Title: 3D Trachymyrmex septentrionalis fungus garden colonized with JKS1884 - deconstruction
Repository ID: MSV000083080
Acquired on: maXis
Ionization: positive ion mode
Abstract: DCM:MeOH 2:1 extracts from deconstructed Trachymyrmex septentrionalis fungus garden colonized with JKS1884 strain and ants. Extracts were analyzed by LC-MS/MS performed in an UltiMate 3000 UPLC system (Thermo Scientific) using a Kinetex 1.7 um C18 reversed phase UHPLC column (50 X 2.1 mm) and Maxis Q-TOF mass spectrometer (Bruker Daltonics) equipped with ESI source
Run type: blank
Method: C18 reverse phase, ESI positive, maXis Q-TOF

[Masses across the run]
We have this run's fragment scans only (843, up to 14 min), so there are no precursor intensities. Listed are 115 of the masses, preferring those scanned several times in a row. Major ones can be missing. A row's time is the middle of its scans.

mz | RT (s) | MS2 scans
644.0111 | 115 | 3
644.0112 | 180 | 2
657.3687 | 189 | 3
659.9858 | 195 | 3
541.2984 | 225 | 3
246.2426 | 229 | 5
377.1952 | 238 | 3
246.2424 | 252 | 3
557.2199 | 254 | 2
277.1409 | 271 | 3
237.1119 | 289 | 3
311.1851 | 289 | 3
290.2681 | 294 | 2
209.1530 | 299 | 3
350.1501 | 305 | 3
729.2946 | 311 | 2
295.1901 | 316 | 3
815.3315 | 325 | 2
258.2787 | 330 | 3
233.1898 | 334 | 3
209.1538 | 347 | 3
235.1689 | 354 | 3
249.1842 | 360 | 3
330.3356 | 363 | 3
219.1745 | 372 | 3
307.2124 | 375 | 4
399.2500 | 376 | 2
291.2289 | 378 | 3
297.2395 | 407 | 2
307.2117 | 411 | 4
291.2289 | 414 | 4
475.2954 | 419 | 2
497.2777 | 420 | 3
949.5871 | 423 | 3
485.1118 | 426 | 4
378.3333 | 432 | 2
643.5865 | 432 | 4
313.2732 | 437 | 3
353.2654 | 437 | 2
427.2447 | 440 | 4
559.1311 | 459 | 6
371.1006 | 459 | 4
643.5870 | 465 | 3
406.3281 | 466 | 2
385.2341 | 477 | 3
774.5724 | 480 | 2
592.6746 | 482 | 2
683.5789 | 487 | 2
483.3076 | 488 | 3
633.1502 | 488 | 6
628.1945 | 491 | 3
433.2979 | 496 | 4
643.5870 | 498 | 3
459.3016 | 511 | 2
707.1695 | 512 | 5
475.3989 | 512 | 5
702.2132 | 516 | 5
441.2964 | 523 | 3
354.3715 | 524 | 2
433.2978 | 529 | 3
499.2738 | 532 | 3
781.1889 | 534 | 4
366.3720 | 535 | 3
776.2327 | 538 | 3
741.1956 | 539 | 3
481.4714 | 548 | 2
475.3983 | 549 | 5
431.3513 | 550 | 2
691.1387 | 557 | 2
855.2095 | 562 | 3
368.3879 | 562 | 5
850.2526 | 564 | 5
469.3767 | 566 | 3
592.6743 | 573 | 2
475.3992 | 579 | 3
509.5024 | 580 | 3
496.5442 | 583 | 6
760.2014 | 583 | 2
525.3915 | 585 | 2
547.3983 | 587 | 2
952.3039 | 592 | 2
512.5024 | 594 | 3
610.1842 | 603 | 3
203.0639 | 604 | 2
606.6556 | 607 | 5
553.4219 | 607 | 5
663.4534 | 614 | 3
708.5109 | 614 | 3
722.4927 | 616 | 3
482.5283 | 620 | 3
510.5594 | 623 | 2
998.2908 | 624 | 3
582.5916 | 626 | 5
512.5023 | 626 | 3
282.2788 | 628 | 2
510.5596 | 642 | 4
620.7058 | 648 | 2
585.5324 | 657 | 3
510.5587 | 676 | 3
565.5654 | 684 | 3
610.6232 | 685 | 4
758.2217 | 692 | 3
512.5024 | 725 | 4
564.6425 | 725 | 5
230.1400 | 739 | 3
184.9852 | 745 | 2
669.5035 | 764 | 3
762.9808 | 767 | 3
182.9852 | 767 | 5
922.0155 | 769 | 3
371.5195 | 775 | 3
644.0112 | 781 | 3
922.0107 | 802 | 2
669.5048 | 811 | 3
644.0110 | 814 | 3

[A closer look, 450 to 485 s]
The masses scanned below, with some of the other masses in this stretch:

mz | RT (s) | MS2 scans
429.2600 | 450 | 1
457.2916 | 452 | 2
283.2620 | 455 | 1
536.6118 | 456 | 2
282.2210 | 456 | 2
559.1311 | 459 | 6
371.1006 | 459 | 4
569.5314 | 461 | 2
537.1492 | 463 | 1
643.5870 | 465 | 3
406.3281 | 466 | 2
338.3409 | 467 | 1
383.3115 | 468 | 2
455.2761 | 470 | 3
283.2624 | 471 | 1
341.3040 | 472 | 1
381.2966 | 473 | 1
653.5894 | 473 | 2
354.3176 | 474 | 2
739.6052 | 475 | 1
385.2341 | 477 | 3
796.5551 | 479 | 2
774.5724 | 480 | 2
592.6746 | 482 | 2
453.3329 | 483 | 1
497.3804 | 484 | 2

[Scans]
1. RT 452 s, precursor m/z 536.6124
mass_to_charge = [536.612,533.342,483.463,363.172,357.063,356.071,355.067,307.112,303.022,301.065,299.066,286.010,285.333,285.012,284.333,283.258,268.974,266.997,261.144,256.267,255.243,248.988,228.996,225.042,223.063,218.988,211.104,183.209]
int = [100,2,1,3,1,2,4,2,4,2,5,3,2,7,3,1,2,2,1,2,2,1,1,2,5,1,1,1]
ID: Ion formula probably C37H78N+.

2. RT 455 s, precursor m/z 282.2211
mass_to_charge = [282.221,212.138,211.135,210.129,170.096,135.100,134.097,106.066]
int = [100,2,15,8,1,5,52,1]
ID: Ion formula C20H28N+; adduct and structure open. Class: Benzene and substituted derivatives.
Peak assignments: 282.221 C20H28N+ precursor; 211.135 C15H17N+•; 210.129 C15H16N+ (loss of C5H12); 134.097 C9H12N+

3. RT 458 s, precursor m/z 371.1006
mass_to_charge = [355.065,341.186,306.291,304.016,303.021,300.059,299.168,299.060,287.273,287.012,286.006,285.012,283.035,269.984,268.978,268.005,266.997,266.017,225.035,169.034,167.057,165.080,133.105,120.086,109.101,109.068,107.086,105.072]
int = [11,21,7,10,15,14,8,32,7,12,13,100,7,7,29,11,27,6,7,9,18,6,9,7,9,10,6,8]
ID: Likely siloxane background ion.

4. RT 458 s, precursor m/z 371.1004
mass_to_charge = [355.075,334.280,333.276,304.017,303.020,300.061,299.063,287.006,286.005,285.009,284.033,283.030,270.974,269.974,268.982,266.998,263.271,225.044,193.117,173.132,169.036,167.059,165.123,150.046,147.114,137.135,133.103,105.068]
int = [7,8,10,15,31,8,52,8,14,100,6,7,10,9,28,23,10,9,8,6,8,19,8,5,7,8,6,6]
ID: Likely siloxane background ion.

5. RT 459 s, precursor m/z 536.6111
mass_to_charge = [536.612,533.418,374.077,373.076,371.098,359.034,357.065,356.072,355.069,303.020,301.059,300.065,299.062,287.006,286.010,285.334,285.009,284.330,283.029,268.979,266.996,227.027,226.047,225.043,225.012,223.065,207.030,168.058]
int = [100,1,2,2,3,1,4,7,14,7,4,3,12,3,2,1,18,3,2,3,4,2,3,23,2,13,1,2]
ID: Likely siloxane background ion.

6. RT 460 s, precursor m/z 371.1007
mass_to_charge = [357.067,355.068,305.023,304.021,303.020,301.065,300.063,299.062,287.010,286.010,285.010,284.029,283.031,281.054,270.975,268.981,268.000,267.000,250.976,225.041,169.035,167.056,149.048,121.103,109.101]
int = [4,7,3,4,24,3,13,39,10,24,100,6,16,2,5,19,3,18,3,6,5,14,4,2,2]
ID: Likely siloxane background ion.

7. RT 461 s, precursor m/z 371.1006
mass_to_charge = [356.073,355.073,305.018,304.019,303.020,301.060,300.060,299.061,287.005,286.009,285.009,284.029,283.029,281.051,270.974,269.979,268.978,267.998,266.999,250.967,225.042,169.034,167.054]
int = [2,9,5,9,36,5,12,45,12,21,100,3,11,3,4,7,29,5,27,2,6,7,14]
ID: Likely siloxane background ion.

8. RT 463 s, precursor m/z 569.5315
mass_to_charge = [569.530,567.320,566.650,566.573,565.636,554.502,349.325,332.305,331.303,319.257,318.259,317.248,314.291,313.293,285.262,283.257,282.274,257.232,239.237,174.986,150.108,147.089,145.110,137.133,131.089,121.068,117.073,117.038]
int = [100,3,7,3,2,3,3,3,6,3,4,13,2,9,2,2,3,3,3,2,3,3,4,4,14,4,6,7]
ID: Fragments with one fitting formula: 137.133 C10H17+.

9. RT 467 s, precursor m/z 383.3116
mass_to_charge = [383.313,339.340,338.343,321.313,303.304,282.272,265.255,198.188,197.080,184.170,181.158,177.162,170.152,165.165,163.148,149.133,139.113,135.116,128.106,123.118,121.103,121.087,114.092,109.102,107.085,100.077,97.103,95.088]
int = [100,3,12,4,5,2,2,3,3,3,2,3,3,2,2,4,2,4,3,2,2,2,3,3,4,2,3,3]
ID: Fragments with one fitting formula: 165.165 C12H21+, 163.148 C12H19+, 149.133 C11H17+, 139.113 C9H15O+, 135.116 C10H15+, 121.087 C5H13O3+, 109.102 C8H13+, 107.085 C8H11+, 100.077 C5H10NO+.

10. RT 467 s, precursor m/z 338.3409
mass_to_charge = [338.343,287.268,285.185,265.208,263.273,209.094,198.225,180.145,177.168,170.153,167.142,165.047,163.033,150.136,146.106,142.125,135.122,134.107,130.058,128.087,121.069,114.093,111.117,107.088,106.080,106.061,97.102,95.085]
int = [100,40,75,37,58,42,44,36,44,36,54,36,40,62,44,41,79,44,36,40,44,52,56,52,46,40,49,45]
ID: Ion formula probably C22H44NO+. Some main peaks are unassigned, so the spectrum may be mixed.

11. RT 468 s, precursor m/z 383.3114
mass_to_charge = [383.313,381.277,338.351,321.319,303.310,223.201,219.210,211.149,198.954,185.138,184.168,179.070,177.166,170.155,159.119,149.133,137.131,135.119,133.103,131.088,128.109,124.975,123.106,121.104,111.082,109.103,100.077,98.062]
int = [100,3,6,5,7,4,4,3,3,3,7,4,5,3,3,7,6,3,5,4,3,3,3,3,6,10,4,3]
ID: Fragments with one fitting formula: 170.155 C10H20NO+, 149.133 C11H17+.

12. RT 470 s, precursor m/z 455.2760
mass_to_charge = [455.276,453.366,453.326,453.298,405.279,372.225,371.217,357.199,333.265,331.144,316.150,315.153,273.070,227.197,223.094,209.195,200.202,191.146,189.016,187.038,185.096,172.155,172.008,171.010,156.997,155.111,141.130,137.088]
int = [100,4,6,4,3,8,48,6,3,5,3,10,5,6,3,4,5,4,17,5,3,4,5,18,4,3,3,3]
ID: Ion formula probably C26H40NaO5+.

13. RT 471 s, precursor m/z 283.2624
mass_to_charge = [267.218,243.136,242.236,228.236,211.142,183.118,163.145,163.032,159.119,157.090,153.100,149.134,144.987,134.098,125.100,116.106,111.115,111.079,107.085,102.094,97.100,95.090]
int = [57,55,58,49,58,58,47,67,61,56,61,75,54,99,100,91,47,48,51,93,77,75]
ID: Ion formula probably C18H35O2+. Some main peaks are unassigned, so the spectrum may be mixed.

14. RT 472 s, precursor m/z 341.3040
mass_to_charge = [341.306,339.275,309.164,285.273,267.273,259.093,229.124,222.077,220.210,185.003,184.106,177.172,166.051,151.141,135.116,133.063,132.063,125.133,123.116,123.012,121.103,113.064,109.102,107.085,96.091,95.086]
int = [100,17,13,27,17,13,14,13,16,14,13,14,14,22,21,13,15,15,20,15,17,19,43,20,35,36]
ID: Ion formula C21H41O3+; adduct and structure open.

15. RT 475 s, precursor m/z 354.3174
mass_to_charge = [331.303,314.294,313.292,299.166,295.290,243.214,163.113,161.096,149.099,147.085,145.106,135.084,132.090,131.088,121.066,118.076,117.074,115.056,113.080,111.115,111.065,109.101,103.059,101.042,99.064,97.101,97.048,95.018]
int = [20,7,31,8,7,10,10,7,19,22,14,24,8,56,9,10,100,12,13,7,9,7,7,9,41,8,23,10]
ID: Fragments with one fitting formula: 109.101 C8H13+, 97.101 C7H13+.

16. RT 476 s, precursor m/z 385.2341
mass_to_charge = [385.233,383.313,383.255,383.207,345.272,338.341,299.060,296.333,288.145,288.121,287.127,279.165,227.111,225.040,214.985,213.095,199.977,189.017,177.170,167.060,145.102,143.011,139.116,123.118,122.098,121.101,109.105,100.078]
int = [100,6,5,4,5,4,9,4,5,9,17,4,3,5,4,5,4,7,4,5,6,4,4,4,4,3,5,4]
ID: Fragments with one fitting formula: 145.102 C11H13+, 123.118 C9H15+, 121.101 C9H13+.

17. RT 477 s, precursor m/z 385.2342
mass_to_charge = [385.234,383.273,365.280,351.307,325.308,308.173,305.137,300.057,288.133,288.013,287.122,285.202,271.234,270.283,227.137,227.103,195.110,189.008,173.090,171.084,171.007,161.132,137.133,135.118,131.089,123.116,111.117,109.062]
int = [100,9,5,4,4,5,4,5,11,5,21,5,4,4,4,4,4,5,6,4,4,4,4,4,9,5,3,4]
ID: Ion formula probably C22H34NaO4+.

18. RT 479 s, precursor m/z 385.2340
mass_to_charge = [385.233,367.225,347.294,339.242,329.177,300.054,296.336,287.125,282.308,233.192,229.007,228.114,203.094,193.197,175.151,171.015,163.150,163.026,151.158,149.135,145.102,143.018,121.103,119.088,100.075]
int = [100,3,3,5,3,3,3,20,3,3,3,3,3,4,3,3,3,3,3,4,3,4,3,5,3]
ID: Ion C22H34NaO4+, likely [M+Na]+ of C22H34O4; structure open.

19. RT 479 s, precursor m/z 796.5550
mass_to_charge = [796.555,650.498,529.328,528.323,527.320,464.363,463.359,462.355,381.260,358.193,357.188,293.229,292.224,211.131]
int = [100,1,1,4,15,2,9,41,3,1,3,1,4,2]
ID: Tentatively Rhizoleucinoside, CCCCCCCC(CC(=O)NC(CO)CC(C)C)OC(=O)CC(CCCCCCC)OC(=O)CC(CCCCCCC)OC1OC(C)C(O)C(O)C1O or a related isomer (C42H79NO11, [M+Na]+). Class: Fatty Acyls.
Peak assignments: 796.555 C42H79NNaO11+ precursor; 462.355 C26H49NNaO4+; 357.188 C16H30NaO7+; 292.224 C16H31NNaO2+; 211.131 C10H20NaO3+

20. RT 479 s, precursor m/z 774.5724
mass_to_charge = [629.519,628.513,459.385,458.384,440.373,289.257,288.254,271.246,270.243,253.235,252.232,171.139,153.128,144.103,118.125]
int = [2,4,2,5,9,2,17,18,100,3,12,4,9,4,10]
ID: Comes out with scan 19, and together they fit one molecule, C42H79NO11, as [M+Na]+ there and [M+H]+ here. Tentatively Rhizoleucinoside, CCCCCCCC(CC(=O)NC(CO)CC(C)C)OC(=O)CC(CCCCCCC)OC(=O)CC(CCCCCCC)OC1OC(C)C(O)C(O)C1O or a related isomer (C42H79NO11, [M+H]+). Class: Fatty Acyls.
Peak assignments: 628.513 C36H70NO7+; 458.384 C26H52NO5+; 440.373 C26H50NO4+; 288.254 C16H34NO3+; 270.243 C16H32NO2+; 252.232 C16H30NO+; 171.139 C10H19O2+; 153.128 C10H17O+

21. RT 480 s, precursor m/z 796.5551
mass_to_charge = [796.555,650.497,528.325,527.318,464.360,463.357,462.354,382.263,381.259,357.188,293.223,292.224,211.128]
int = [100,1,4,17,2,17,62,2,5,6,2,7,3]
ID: Tentatively Rhizoleucinoside, CCCCCCCC(CC(=O)NC(CO)CC(C)C)OC(=O)CC(CCCCCCC)OC(=O)CC(CCCCCCC)OC1OC(C)C(O)C(O)C1O or a related isomer (C42H79NO11, [M+Na]+).
Peak assignments: 796.555 C42H79NNaO11+ precursor; 527.318 C26H48NaO9+; 462.354 C26H49NNaO4+; 381.259 C29H33+; 357.188 C16H30NaO7+; 292.224 C16H31NNaO2+

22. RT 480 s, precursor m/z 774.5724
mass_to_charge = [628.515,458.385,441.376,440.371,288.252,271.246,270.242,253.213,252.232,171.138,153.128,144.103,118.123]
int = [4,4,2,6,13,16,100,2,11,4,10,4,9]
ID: Elutes with scan 19, and the two masses fit one molecule, C42H79NO11, as [M+Na]+ there and [M+H]+ here. Tentatively Rhizoleucinoside, CCCCCCCC(CC(=O)NC(CO)CC(C)C)OC(=O)CC(CCCCCCC)OC(=O)CC(CCCCCCC)OC1OC(C)C(O)C(O)C1O or a related isomer (C42H79NO11, [M+H]+).
Peak assignments: 270.242 C16H32NO2+; 252.232 C16H30NO+; 153.128 C10H17O+; 118.123 C6H16NO+

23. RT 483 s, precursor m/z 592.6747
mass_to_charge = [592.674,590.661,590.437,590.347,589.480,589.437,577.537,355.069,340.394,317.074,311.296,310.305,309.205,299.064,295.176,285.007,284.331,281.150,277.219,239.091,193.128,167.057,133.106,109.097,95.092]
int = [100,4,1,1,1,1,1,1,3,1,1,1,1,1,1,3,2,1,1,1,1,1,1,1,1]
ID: Ion formula probably C41H86N+.

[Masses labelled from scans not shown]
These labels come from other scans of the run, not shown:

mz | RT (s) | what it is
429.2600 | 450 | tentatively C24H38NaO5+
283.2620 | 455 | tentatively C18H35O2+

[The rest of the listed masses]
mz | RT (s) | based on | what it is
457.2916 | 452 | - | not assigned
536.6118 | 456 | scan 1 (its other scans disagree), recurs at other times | tentatively C37H78N+ (perhaps background, or a peak's tail)
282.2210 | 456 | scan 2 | C20H28N+
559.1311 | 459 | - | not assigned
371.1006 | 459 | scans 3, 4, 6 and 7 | probably a siloxane background ion
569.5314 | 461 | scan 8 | not assigned
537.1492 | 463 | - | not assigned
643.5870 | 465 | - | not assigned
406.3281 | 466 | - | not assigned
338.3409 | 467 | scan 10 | tentatively C22H44NO+ (the spectrum may be mixed)
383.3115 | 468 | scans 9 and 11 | not assigned
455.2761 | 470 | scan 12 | tentatively C26H40NaO5+
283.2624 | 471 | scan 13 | tentatively C18H35O2+ (the spectrum may be mixed)
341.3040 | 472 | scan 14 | probably C21H41O3+
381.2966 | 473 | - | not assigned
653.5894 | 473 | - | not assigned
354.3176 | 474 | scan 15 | not assigned
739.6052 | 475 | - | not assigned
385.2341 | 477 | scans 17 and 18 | probably C22H34O4 [M+Na]+
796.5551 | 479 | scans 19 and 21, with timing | probably [M+Na]+ of the molecule that gives 774.5724 (tentatively Rhizoleucinoside or an isomer)
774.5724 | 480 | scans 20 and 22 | tentatively Rhizoleucinoside or an isomer, C42H79NO11 [M+H]+
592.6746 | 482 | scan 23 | tentatively C41H86N+
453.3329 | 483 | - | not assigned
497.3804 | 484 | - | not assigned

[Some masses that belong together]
- At 480 s, 2 masses probably come from one molecule, tentatively Rhizoleucinoside or an isomer (C42H79NO11): 774.5724 [M+H]+ and 796.5551 [M+Na]+.